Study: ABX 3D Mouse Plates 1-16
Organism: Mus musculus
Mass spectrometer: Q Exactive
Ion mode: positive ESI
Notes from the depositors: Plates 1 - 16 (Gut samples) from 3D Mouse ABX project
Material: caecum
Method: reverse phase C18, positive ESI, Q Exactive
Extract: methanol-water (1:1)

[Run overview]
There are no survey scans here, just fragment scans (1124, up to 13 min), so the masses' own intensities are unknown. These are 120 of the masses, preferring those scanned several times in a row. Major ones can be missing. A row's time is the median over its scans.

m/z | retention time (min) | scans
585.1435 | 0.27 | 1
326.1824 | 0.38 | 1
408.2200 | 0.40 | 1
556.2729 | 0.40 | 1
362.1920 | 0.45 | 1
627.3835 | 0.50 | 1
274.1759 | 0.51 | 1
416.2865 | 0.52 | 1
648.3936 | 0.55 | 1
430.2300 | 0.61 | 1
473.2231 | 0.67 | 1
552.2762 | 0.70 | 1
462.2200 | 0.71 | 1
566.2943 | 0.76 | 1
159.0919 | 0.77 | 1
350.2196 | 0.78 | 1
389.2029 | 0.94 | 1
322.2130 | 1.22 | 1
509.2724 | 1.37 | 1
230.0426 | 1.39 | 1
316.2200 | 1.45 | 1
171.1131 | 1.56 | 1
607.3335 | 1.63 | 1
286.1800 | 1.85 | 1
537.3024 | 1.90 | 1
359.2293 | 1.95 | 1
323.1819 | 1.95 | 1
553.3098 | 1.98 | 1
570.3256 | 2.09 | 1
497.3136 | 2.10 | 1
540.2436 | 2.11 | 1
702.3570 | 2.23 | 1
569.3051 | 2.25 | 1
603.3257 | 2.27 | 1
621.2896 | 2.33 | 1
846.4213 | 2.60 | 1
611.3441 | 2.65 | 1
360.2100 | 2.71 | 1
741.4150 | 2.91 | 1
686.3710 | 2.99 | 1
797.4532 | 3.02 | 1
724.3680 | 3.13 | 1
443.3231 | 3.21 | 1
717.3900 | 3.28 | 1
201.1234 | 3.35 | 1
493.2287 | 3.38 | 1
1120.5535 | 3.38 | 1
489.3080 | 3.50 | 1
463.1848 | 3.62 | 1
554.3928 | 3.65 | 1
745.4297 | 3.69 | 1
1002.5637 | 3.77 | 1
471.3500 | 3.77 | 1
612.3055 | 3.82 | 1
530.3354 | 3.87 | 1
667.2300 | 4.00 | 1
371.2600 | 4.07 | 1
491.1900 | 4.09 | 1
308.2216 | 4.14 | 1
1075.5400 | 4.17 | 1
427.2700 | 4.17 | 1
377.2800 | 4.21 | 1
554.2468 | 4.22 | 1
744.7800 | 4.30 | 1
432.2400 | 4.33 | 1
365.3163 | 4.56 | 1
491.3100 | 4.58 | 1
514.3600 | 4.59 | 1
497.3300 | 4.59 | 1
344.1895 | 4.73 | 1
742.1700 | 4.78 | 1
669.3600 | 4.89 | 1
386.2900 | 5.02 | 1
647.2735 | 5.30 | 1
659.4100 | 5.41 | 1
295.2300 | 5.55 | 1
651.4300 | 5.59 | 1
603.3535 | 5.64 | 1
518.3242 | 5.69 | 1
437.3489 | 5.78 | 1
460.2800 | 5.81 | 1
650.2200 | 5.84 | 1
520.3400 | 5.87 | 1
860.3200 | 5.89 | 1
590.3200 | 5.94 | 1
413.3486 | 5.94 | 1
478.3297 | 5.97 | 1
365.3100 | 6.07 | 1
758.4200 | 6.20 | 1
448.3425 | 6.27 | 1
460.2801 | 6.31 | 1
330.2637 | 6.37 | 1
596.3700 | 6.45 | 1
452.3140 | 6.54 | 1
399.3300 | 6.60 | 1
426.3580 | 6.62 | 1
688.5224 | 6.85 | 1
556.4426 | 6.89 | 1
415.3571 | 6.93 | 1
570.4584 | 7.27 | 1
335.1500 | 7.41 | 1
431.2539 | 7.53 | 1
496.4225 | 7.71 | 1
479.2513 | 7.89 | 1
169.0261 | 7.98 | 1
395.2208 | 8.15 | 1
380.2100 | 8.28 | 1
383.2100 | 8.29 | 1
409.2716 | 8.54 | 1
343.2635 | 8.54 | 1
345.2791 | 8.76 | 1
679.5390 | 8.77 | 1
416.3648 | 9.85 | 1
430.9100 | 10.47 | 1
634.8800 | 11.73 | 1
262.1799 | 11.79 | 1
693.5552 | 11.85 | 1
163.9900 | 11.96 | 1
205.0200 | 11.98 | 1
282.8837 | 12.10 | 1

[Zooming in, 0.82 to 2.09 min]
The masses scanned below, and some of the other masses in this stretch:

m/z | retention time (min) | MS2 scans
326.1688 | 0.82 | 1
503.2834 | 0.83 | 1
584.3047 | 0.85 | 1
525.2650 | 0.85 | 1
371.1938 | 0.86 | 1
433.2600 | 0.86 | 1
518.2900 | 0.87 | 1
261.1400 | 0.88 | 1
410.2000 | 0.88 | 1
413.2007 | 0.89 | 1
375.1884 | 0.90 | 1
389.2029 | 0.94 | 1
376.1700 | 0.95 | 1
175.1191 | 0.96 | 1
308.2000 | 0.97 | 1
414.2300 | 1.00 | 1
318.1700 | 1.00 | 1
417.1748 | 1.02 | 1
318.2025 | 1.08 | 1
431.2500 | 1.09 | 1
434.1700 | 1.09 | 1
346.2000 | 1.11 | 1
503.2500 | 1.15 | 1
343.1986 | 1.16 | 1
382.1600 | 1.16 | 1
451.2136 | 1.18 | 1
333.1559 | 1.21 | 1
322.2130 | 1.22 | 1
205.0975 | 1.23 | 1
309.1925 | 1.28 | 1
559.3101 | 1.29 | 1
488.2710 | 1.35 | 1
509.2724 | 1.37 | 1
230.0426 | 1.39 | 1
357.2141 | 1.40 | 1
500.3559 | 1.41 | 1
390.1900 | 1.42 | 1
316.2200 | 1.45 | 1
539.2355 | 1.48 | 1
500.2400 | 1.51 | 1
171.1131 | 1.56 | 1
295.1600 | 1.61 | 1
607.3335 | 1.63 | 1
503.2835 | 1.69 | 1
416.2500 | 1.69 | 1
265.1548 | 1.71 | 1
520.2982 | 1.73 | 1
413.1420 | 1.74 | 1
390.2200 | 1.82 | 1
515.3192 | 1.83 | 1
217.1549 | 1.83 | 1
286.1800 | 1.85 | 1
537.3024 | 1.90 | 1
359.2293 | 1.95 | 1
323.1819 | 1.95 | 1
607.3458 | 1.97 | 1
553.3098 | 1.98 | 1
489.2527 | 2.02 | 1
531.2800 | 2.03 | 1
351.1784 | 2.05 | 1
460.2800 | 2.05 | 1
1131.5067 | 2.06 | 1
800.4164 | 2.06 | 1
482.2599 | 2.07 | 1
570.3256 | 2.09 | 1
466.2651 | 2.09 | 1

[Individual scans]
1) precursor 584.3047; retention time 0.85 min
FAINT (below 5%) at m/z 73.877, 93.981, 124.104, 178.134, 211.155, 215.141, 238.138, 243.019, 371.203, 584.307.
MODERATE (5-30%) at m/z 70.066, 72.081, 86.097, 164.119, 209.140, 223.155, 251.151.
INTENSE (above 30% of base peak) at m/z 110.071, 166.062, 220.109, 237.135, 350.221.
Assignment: Tentative composition C25H42N7O9+. Another ion of the same compound would help confirm this.
Annotated peaks:
- m/z 584.307 C25H42N7O9+ (precursor)
- m/z 251.151 C12H19N4O2+
- m/z 237.135 C11H17N4O2+
- m/z 220.109 C11H14N3O2+
- m/z 209.140 C10H17N4O+
- m/z 166.062 C7H8N3O2+
- m/z 164.119 C9H14N3+
- m/z 110.071 C5H8N3+
- m/z 86.097 C5H12N+
- m/z 72.081 C4H10N+
- m/z 70.066 C4H8N+

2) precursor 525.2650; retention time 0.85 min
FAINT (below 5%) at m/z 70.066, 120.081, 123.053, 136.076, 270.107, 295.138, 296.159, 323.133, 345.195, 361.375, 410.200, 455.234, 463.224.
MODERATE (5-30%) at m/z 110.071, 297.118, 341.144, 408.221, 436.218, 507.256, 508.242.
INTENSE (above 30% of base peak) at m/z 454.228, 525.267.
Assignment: Ion C21H38N6NaO8+, likely [M+Na]+ of C21H38N6O8; structure open.
Annotated peaks:
- m/z 525.267 C21H38N6NaO8+ (precursor)
- m/z 507.256 C21H36N6NaO7+
- m/z 454.228 C18H33N5NaO7+
- m/z 436.218 C18H31N5NaO6+
- m/z 408.221 C17H31N5NaO5+
- m/z 297.118 C10H18N4NaO5+
- m/z 296.159 C12H23N3NaO4+
- m/z 270.107 C9H17N3NaO5+
- m/z 136.076 C8H10NO+
- m/z 123.053 C4H8N2NaO+
- m/z 120.081 C8H10N+
- m/z 110.071 C5H8N3+
- m/z 70.066 C4H8N+

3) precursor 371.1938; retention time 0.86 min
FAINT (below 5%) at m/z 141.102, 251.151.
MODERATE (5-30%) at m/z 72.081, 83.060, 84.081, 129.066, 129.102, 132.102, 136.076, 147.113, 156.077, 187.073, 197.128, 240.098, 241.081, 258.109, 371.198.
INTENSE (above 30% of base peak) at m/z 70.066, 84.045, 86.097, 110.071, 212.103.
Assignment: Tentative composition C16H27N4O6+.
Possible structures for C16H26N4O6 [M+H]+ (probability):
- 6% CCC(C)C(NC(=O)C(CCC(N)=O)NC(=O)C1CCC(=O)N1)C(=O)O (in silico)
- 5% CC(C)CC(NC(=O)C(CCC(N)=O)NC(=O)C1CCC(=O)N1)C(=O)O (in silico)
- 89% none of these
Annotated peaks:
- m/z 258.109 C10H16N3O5+
- m/z 251.151 C12H19N4O2+
- m/z 241.081 C10H13N2O5+
- m/z 240.098 C10H14N3O4+
- m/z 212.103 C9H14N3O3+
- m/z 197.128 C10H17N2O2+
- m/z 156.077 C6H10N3O2+
- m/z 147.113 C6H15N2O2+
- m/z 141.102 C7H13N2O+
- m/z 136.076 C8H10NO+
- m/z 132.102 C6H14NO2+
- m/z 129.066 C5H9N2O2+
- m/z 110.071 C5H8N3+
- m/z 86.097 C5H12N+
- m/z 84.081 C5H10N+
- m/z 84.045 C4H6NO+
- m/z 83.060 C4H7N2+
- m/z 72.081 C4H10N+
- m/z 70.066 C4H8N+

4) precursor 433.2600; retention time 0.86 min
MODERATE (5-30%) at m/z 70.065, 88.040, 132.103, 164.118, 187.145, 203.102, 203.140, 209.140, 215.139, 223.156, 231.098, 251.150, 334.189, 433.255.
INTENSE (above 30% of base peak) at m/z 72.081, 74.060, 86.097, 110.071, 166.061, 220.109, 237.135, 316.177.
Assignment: Low-mass fragments fit 164.118 C9H14N3+, 132.103 C6H14NO2+, 110.071 C5H8N3+, 88.040 C3H6NO2+, 86.097 C5H12N+, 74.060 C3H8NO+, 72.081 C4H10N+, 70.065 C4H8N+. Formula: undetermined. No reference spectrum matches.

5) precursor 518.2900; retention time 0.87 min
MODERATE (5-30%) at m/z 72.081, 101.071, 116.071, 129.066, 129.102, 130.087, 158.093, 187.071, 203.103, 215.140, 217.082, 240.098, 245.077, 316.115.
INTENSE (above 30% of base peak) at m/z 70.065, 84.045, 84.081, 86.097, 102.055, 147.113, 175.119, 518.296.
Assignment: Low-mass fragments fit 158.093 C6H12N3O2+, 147.113 C6H15N2O2+, 130.087 C6H12NO2+, 129.066 C5H9N2O2+, 116.071 C5H10NO2+, 102.055 C4H8NO2+, 101.071 C4H9N2O+, 86.097 C5H12N+, 84.081 C5H10N+, 84.045 C4H6NO+, 72.081 C4H10N+, 70.065 C4H8N+. Formula: undetermined. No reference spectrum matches.

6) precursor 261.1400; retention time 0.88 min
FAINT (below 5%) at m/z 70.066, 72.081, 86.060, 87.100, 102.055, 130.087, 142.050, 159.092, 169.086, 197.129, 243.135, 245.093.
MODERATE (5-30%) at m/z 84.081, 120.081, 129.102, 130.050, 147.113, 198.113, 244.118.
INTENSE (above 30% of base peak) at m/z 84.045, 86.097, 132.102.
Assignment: Low-mass fragments fit 147.113 C6H15N2O2+, 132.102 C6H14NO2+, 86.097 C5H12N+, 84.081 C5H10N+, 84.045 C4H6NO+. Formula: undetermined. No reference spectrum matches.

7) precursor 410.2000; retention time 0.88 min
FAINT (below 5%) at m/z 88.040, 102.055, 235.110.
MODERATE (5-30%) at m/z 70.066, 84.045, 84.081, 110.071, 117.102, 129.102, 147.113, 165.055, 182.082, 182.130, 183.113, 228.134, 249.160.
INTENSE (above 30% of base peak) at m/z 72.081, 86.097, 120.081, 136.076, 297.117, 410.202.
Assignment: Tentative composition C16H29N5NaO6+. Another ion of the same compound would help confirm this.
Annotated peaks:
- m/z 410.202 C16H29N5NaO6+ (precursor)
- m/z 297.117 C10H18N4NaO5+
- m/z 249.160 C14H21N2O2+
- m/z 228.134 C10H18N3O3+
- m/z 183.113 C9H15N2O2+
- m/z 182.130 C9H16N3O+
- m/z 182.082 C9H12NO3+
- m/z 165.055 C9H9O3+
- m/z 147.113 C6H15N2O2+
- m/z 136.076 C8H10NO+
- m/z 120.081 C8H10N+
- m/z 117.102 C5H13N2O+
- m/z 110.071 C5H8N3+
- m/z 102.055 C4H8NO2+
- m/z 88.040 C3H6NO2+
- m/z 86.097 C5H12N+
- m/z 84.081 C5H10N+
- m/z 84.045 C4H6NO+
- m/z 72.081 C4H10N+
- m/z 70.066 C4H8N+

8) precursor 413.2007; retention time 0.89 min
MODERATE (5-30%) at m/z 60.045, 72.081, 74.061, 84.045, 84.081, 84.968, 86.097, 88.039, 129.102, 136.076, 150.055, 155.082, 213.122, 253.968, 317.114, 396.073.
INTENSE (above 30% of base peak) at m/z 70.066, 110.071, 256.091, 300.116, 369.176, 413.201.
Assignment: Ion C16H30N4NaO7+, likely [M+Na]+ of C16H30N4O7; structure open.
Annotated peaks:
- m/z 413.201 C16H30N4NaO7+ (precursor)
- m/z 369.176 C14H26N4NaO6+
- m/z 300.116 C10H19N3NaO6+
- m/z 256.091 C8H15N3NaO5+
- m/z 213.122 C8H18N2NaO3+
- m/z 155.082 C7H11N2O2+
- m/z 150.055 C8H8NO2+
- m/z 136.076 C8H10NO+
- m/z 110.071 C5H8N3+
- m/z 88.039 C3H6NO2+
- m/z 86.097 C5H12N+
- m/z 84.081 C5H10N+
- m/z 84.045 C4H6NO+
- m/z 74.061 C3H8NO+
- m/z 72.081 C4H10N+
- m/z 70.066 C4H8N+
- m/z 60.045 C2H6NO+

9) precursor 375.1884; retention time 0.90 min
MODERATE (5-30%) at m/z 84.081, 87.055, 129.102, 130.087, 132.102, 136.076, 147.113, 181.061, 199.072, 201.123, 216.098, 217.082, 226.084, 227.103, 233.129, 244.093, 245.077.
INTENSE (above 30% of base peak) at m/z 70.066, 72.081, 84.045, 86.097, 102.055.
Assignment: Ion C15H27N4O7+, likely [M+H]+ of C15H26N4O7; structure open. This scan alone may not settle the call.
Annotated peaks:
- m/z 245.077 C9H13N2O6+
- m/z 244.093 C9H14N3O5+
- m/z 233.129 C13H17N2O2+
- m/z 227.103 C10H15N2O4+
- m/z 226.084 C11H14O5+•
- m/z 217.082 C8H13N2O5+
- m/z 216.098 C8H14N3O4+
- m/z 201.123 C9H17N2O3+
- m/z 199.072 C8H11N2O4+
- m/z 181.061 C8H9N2O3+
- m/z 147.113 C6H15N2O2+
- m/z 136.076 C8H10NO+
- m/z 132.102 C6H14NO2+
- m/z 130.087 C6H12NO2+
- m/z 102.055 C4H8NO2+
- m/z 87.055 C3H7N2O+
- m/z 86.097 C5H12N+
- m/z 84.081 C5H10N+
- m/z 84.045 C4H6NO+
- m/z 72.081 C4H10N+
- m/z 70.066 C4H8N+

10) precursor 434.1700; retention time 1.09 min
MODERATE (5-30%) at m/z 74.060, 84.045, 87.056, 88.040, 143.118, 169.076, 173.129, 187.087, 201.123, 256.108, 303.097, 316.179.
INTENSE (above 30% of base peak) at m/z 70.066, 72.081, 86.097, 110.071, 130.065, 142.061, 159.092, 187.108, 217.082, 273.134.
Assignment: Low-mass fragments fit 173.129 C8H17N2O2+, 159.092 C10H11N2+, 143.118 C7H15N2O+, 142.061 C5H8N3O2+, 130.065 C9H8N+, 110.071 C5H8N3+, 88.040 C3H6NO2+, 87.056 C3H7N2O+, 86.097 C5H12N+, 84.045 C4H6NO+, 74.060 C3H8NO+, 72.081 C4H10N+, 70.066 C4H8N+. Formula: undetermined. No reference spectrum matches.

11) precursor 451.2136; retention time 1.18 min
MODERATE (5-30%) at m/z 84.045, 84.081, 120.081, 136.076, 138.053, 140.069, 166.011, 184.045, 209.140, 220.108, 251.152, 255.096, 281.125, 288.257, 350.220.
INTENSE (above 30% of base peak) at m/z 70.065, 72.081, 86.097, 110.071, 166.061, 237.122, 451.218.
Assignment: Low-mass fragments fit 136.076 C8H10NO+, 120.081 C8H10N+, 110.071 C5H8N3+, 86.097 C5H12N+, 84.081 C5H10N+, 84.045 C4H6NO+, 72.081 C4H10N+, 70.065 C4H8N+. Formula: undetermined. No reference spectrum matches.

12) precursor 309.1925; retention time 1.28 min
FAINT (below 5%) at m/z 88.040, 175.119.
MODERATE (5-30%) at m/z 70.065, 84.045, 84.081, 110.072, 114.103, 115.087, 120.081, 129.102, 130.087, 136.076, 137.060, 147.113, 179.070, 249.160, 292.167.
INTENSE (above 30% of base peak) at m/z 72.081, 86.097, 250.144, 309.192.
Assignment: Ion C15H25N4O3+, likely [M+H]+ of C15H24N4O3; structure open.
Possible structures for C15H24N4O3 [M+H]+ (probability):
- 11% COc1cc(CCC(=O)NCCCCNC(=N)N)ccc1O (in silico)
- 8% COc1ccc(CCC(=O)NCCCCNC(=N)N)cc1O (in silico)
- 81% none of these
Annotated peaks:
- m/z 309.192 C15H25N4O3+ (precursor)
- m/z 292.167 C15H22N3O3+
- m/z 250.144 C14H20NO3+
- m/z 249.160 C14H21N2O2+
- m/z 179.070 C10H11O3+
- m/z 175.119 C6H15N4O2+
- m/z 147.113 C6H15N2O2+
- m/z 137.060 C8H9O2+
- m/z 136.076 C8H10NO+
- m/z 130.087 C6H12NO2+
- m/z 120.081 C8H10N+
- m/z 115.087 C5H11N2O+
- m/z 114.103 C5H12N3+
- m/z 110.072 C5H8N3+
- m/z 88.040 C3H6NO2+
- m/z 86.097 C5H12N+
- m/z 84.081 C5H10N+
- m/z 84.045 C4H6NO+
- m/z 72.081 C4H10N+
- m/z 70.065 C4H8N+

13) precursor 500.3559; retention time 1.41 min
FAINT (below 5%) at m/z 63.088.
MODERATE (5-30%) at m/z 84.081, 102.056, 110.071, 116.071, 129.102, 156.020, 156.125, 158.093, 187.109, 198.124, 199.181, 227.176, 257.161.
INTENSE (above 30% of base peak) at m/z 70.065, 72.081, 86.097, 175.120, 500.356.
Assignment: The ion is C23H46N7O5+. Class: Polypeptides.
Annotated peaks:
- m/z 500.356 C23H46N7O5+ (precursor)
- m/z 257.161 C11H21N4O3+
- m/z 227.176 C12H23N2O2+
- m/z 199.181 C11H23N2O+
- m/z 198.124 C9H16N3O2+
- m/z 187.109 C8H15N2O3+
- m/z 158.093 C6H12N3O2+
- m/z 156.125 C6H14N5+
- m/z 116.071 C5H10NO2+
- m/z 110.071 C5H8N3+
- m/z 102.056 C4H8NO2+
- m/z 86.097 C5H12N+
- m/z 84.081 C5H10N+
- m/z 72.081 C4H10N+
- m/z 70.065 C4H8N+

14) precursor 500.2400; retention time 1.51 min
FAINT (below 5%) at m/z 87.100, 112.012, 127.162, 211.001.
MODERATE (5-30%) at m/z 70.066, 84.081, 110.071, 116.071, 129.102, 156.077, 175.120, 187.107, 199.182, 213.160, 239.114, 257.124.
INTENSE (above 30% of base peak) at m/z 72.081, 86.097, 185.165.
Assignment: Low-mass fragments fit 156.077 C6H10N3O2+, 116.071 C5H10NO2+, 110.071 C5H8N3+, 86.097 C5H12N+, 84.081 C5H10N+, 72.081 C4H10N+, 70.066 C4H8N+. Formula: undetermined. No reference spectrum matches.

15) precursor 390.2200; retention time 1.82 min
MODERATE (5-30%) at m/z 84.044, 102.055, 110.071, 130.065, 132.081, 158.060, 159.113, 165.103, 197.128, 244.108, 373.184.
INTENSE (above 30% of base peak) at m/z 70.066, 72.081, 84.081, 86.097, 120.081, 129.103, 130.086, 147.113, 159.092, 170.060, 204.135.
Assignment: Low-mass fragments fit 165.103 C9H13N2O+, 159.092 C10H11N2+, 147.113 C6H15N2O2+, 132.081 C9H10N+, 130.065 C9H8N+, 120.081 C8H10N+, 110.071 C5H8N3+, 102.055 C4H8NO2+, 86.097 C5H12N+, 84.081 C5H10N+, 84.044 C4H6NO+, 72.081 C4H10N+, 70.066 C4H8N+. Formula: undetermined. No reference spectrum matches.

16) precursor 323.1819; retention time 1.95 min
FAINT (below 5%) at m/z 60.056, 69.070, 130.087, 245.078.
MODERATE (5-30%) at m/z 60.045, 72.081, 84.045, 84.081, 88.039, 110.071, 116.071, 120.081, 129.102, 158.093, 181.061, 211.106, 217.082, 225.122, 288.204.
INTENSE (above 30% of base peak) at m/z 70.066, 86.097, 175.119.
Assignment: Low-mass fragments fit 158.093 C6H12N3O2+, 120.081 C8H10N+, 116.071 C5H10NO2+, 110.071 C5H8N3+, 88.039 C3H6NO2+, 86.097 C5H12N+, 84.081 C5H10N+, 84.045 C4H6NO+, 72.081 C4H10N+, 70.066 C4H8N+, 60.045 C2H6NO+. Formula: undetermined. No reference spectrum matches.

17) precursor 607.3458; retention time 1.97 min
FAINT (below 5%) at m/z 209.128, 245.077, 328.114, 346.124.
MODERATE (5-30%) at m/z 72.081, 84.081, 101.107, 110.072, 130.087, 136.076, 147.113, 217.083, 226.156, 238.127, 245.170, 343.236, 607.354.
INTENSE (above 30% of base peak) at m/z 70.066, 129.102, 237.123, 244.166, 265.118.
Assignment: Ion C29H47N6O8+, likely [M+H]+ of C29H46N6O8; structure open. Class: Polypeptides.
Possible structures for C29H46N6O8 [M+H]+ (probability):
- 17% CC(C)C(NC(=O)C(Cc1ccc(O)cc1)NC(=O)C(N)C(C)O)C(=O)N1CCCC1C(=O)NC(CCCCN)C(=O)O (in silico)
- 83% none of these
Annotated peaks:
- m/z 343.236 C16H31N4O4+
- m/z 265.118 C13H17N2O4+
- m/z 244.166 C11H22N3O3+
- m/z 237.123 C12H17N2O3+
- m/z 226.156 C11H20N3O2+
- m/z 147.113 C6H15N2O2+
- m/z 136.076 C8H10NO+
- m/z 130.087 C6H12NO2+
- m/z 110.072 C5H8N3+
- m/z 101.107 C5H13N2+
- m/z 84.081 C5H10N+
- m/z 72.081 C4H10N+
- m/z 70.066 C4H8N+

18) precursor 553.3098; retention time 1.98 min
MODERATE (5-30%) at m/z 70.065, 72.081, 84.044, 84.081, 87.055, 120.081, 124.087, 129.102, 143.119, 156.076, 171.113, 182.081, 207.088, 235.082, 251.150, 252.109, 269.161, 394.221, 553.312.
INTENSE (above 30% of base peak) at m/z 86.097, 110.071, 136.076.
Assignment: Ion C24H41N8O7+, likely [M+H]+ of C24H40N8O7; structure open. Class: Polypeptides.
Annotated peaks:
- m/z 553.312 C24H41N8O7+ (precursor)
- m/z 394.221 C17H28N7O4+
- m/z 207.088 C9H11N4O2+
- m/z 182.081 C9H12NO3+
- m/z 171.113 C8H15N2O2+
- m/z 156.076 C6H10N3O2+
- m/z 143.119 C7H15N2O+
- m/z 136.076 C8H10NO+
- m/z 124.087 C6H10N3+
- m/z 120.081 C8H10N+
- m/z 110.071 C5H8N3+
- m/z 87.055 C3H7N2O+
- m/z 86.097 C5H12N+
- m/z 84.081 C5H10N+
- m/z 84.044 C4H6NO+
- m/z 72.081 C4H10N+
- m/z 70.065 C4H8N+

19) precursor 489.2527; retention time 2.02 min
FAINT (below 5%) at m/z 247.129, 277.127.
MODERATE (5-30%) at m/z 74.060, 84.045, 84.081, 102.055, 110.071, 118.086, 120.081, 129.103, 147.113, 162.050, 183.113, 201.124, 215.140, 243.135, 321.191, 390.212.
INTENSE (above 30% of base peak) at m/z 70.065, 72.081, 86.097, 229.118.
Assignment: Low-mass fragments fit 147.113 C6H15N2O2+, 120.081 C8H10N+, 118.086 C5H12NO2+, 110.071 C5H8N3+, 102.055 C4H8NO2+, 86.097 C5H12N+, 84.081 C5H10N+, 84.045 C4H6NO+, 74.060 C3H8NO+, 72.081 C4H10N+, 70.065 C4H8N+. Formula: undetermined. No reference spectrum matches.

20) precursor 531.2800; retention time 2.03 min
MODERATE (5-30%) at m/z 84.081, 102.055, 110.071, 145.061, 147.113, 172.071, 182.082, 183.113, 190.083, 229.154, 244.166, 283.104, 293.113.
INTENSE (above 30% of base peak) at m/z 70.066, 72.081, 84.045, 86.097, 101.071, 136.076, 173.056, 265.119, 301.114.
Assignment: Tentative composition C22H39N6O9+. This scan alone may not settle the call.
Annotated peaks:
- m/z 301.114 C11H17N4O6+
- m/z 293.113 C14H17N2O5+
- m/z 244.166 C11H22N3O3+
- m/z 229.154 C11H21N2O3+
- m/z 190.083 C6H12N3O4+
- m/z 183.113 C9H15N2O2+
- m/z 182.082 C9H12NO3+
- m/z 173.056 C6H9N2O4+
- m/z 172.071 C6H10N3O3+
- m/z 147.113 C6H15N2O2+
- m/z 145.061 C5H9N2O3+
- m/z 136.076 C8H10NO+
- m/z 110.071 C5H8N3+
- m/z 102.055 C4H8NO2+
- m/z 101.071 C4H9N2O+
- m/z 86.097 C5H12N+
- m/z 84.081 C5H10N+
- m/z 84.045 C4H6NO+
- m/z 72.081 C4H10N+
- m/z 70.066 C4H8N+

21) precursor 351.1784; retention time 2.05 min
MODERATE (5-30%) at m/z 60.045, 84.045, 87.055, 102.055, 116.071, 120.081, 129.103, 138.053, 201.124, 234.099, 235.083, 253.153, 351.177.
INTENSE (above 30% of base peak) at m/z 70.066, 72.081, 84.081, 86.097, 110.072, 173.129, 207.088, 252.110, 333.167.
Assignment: Mass differences fit H2O to 333.167. Formula candidates: C15H23N6O4+, score 0.67. Top candidate: [M+H]+ of C15H22N6O4. If C15H23N6O4+: assigned product ions: 333.167 C15H21N6O3+, 252.110 C10H14N5O3+, 235.083 C10H11N4O3+, 234.099 C10H12N5O2+, 207.088 C9H11N4O2+, 201.124 C9H17N2O3+, 173.129 C8H17N2O2+, 120.081 C8H10N+, 116.071 C5H10NO2+, 110.072 C5H8N3+, 102.055 C4H8NO2+, 87.055 C3H7N2O+, 86.097 C5H12N+, 84.081 C5H10N+, 84.045 C4H6NO+, 72.081 C4H10N+, 70.066 C4H8N+, 60.045 C2H6NO+. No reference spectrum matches.

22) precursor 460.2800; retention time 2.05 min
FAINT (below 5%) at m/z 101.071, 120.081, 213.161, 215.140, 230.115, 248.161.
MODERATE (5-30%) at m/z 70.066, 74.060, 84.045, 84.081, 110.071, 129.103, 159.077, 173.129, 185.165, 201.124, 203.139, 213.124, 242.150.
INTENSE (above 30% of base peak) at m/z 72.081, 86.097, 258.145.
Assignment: Tentative composition C21H44NNaO6P+. The call may need more than this one scan.
Annotated peaks:
- m/z 120.081 C8H10N+
- m/z 86.097 C5H12N+
- m/z 84.081 C5H10N+
- m/z 84.045 C4H6NO+
- m/z 74.060 C3H8NO+
- m/z 72.081 C4H10N+
- m/z 70.066 C4H8N+

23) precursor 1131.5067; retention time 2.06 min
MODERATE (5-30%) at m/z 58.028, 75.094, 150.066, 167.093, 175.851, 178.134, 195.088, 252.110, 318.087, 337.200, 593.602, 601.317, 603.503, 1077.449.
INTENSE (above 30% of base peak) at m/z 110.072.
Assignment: Low-mass fragments fit 167.093 C7H11N4O+, 110.072 C5H8N3+. Formula: undetermined. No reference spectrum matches.

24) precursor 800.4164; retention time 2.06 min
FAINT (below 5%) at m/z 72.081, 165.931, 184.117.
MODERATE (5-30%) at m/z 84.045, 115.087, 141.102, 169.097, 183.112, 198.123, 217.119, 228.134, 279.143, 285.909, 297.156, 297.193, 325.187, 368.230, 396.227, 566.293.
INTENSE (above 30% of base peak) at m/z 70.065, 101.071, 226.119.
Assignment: Tentative composition C34H58N9O13+.
Annotated peaks:
- m/z 297.193 C14H25N4O3+
- m/z 228.134 C10H18N3O3+
- m/z 226.119 C10H16N3O3+
- m/z 217.119 C9H17N2O4+
- m/z 198.123 C9H16N3O2+
- m/z 183.112 C9H15N2O2+
- m/z 169.097 C8H13N2O2+
- m/z 141.102 C7H13N2O+
- m/z 115.087 C5H11N2O+
- m/z 101.071 C4H9N2O+
- m/z 84.045 C4H6NO+
- m/z 72.081 C4H10N+
- m/z 70.065 C4H8N+

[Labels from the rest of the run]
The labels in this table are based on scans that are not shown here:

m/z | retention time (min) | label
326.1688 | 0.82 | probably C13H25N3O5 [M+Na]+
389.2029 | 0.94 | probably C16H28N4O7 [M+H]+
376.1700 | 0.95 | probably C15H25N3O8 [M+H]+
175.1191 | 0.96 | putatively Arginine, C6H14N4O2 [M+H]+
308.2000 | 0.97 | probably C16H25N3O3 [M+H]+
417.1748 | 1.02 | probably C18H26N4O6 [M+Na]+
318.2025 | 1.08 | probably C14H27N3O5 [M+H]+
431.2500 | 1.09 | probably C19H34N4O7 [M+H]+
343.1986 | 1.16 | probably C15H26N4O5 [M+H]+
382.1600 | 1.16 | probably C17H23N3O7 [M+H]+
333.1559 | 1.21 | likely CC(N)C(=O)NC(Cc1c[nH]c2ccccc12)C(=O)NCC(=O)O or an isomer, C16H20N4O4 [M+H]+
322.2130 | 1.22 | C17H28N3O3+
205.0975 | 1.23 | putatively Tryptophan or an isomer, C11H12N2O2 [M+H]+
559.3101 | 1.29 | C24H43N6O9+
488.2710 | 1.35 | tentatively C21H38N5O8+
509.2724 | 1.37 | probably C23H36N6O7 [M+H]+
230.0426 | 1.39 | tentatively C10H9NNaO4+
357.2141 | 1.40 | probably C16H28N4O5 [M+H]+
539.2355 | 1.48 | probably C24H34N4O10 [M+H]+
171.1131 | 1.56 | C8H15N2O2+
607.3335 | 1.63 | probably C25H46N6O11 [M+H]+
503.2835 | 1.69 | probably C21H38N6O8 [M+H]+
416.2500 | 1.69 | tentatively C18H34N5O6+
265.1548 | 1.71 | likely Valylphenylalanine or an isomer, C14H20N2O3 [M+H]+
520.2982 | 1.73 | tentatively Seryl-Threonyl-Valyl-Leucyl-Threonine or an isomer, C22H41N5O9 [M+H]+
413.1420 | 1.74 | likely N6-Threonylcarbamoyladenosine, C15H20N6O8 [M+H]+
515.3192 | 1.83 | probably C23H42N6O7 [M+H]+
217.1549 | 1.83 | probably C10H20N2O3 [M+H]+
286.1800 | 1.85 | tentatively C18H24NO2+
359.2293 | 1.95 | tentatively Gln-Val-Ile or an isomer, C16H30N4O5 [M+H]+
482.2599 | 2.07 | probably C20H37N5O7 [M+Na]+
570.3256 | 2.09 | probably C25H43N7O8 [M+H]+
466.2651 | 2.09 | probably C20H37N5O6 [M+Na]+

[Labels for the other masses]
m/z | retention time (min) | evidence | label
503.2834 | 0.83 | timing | probably [M+H]+ of the molecule that gives 525.2650 (C21H38N6O8)
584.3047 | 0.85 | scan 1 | tentatively C25H42N7O9+
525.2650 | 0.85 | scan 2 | probably C21H38N6O8 [M+Na]+
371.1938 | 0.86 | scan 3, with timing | probably [M+H-H2O]+ of the molecule that gives 389.2029 (C16H28N4O7)
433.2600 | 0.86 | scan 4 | no label
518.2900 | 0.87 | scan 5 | no label
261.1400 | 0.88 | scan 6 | no label
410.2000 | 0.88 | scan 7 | tentatively C16H29N5NaO6+
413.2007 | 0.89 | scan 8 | probably C16H30N4O7 [M+Na]+
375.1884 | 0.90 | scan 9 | probably C15H26N4O7 [M+H]+
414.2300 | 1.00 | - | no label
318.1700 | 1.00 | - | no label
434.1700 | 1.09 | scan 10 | no label
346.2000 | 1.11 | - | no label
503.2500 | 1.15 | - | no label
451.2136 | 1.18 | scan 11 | no label
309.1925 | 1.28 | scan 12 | probably C15H24N4O3 [M+H]+
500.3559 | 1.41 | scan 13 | C23H46N7O5+
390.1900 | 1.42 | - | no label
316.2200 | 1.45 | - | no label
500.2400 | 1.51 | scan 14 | no label
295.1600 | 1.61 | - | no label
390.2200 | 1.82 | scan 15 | no label
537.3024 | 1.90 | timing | probably [M+Na]+ of the molecule that gives 515.3192 (C23H42N6O7)
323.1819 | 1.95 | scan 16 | no label
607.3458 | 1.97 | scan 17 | probably C29H46N6O8 [M+H]+
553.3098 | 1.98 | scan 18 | probably C24H40N8O7 [M+H]+
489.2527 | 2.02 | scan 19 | no label
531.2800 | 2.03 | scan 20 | tentatively C22H39N6O9+
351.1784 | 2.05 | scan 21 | no label
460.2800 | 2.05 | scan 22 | tentatively C21H44NNaO6P+
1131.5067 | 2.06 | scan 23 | no label
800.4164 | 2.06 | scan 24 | tentatively C34H58N9O13+

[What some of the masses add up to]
- At 0.85 min, 2 masses probably come from one molecule, C21H38N6O8: 525.2650 [M+Na]+ and 503.2834 [M+H]+.
- At 0.94 min, 2 masses probably come from one molecule, C16H28N4O7: 389.2029 [M+H]+ and 371.1938 [M+H-H2O]+.
- At 1.83 min, 2 masses probably come from one molecule, C23H42N6O7: 515.3192 [M+H]+ and 537.3024 [M+Na]+.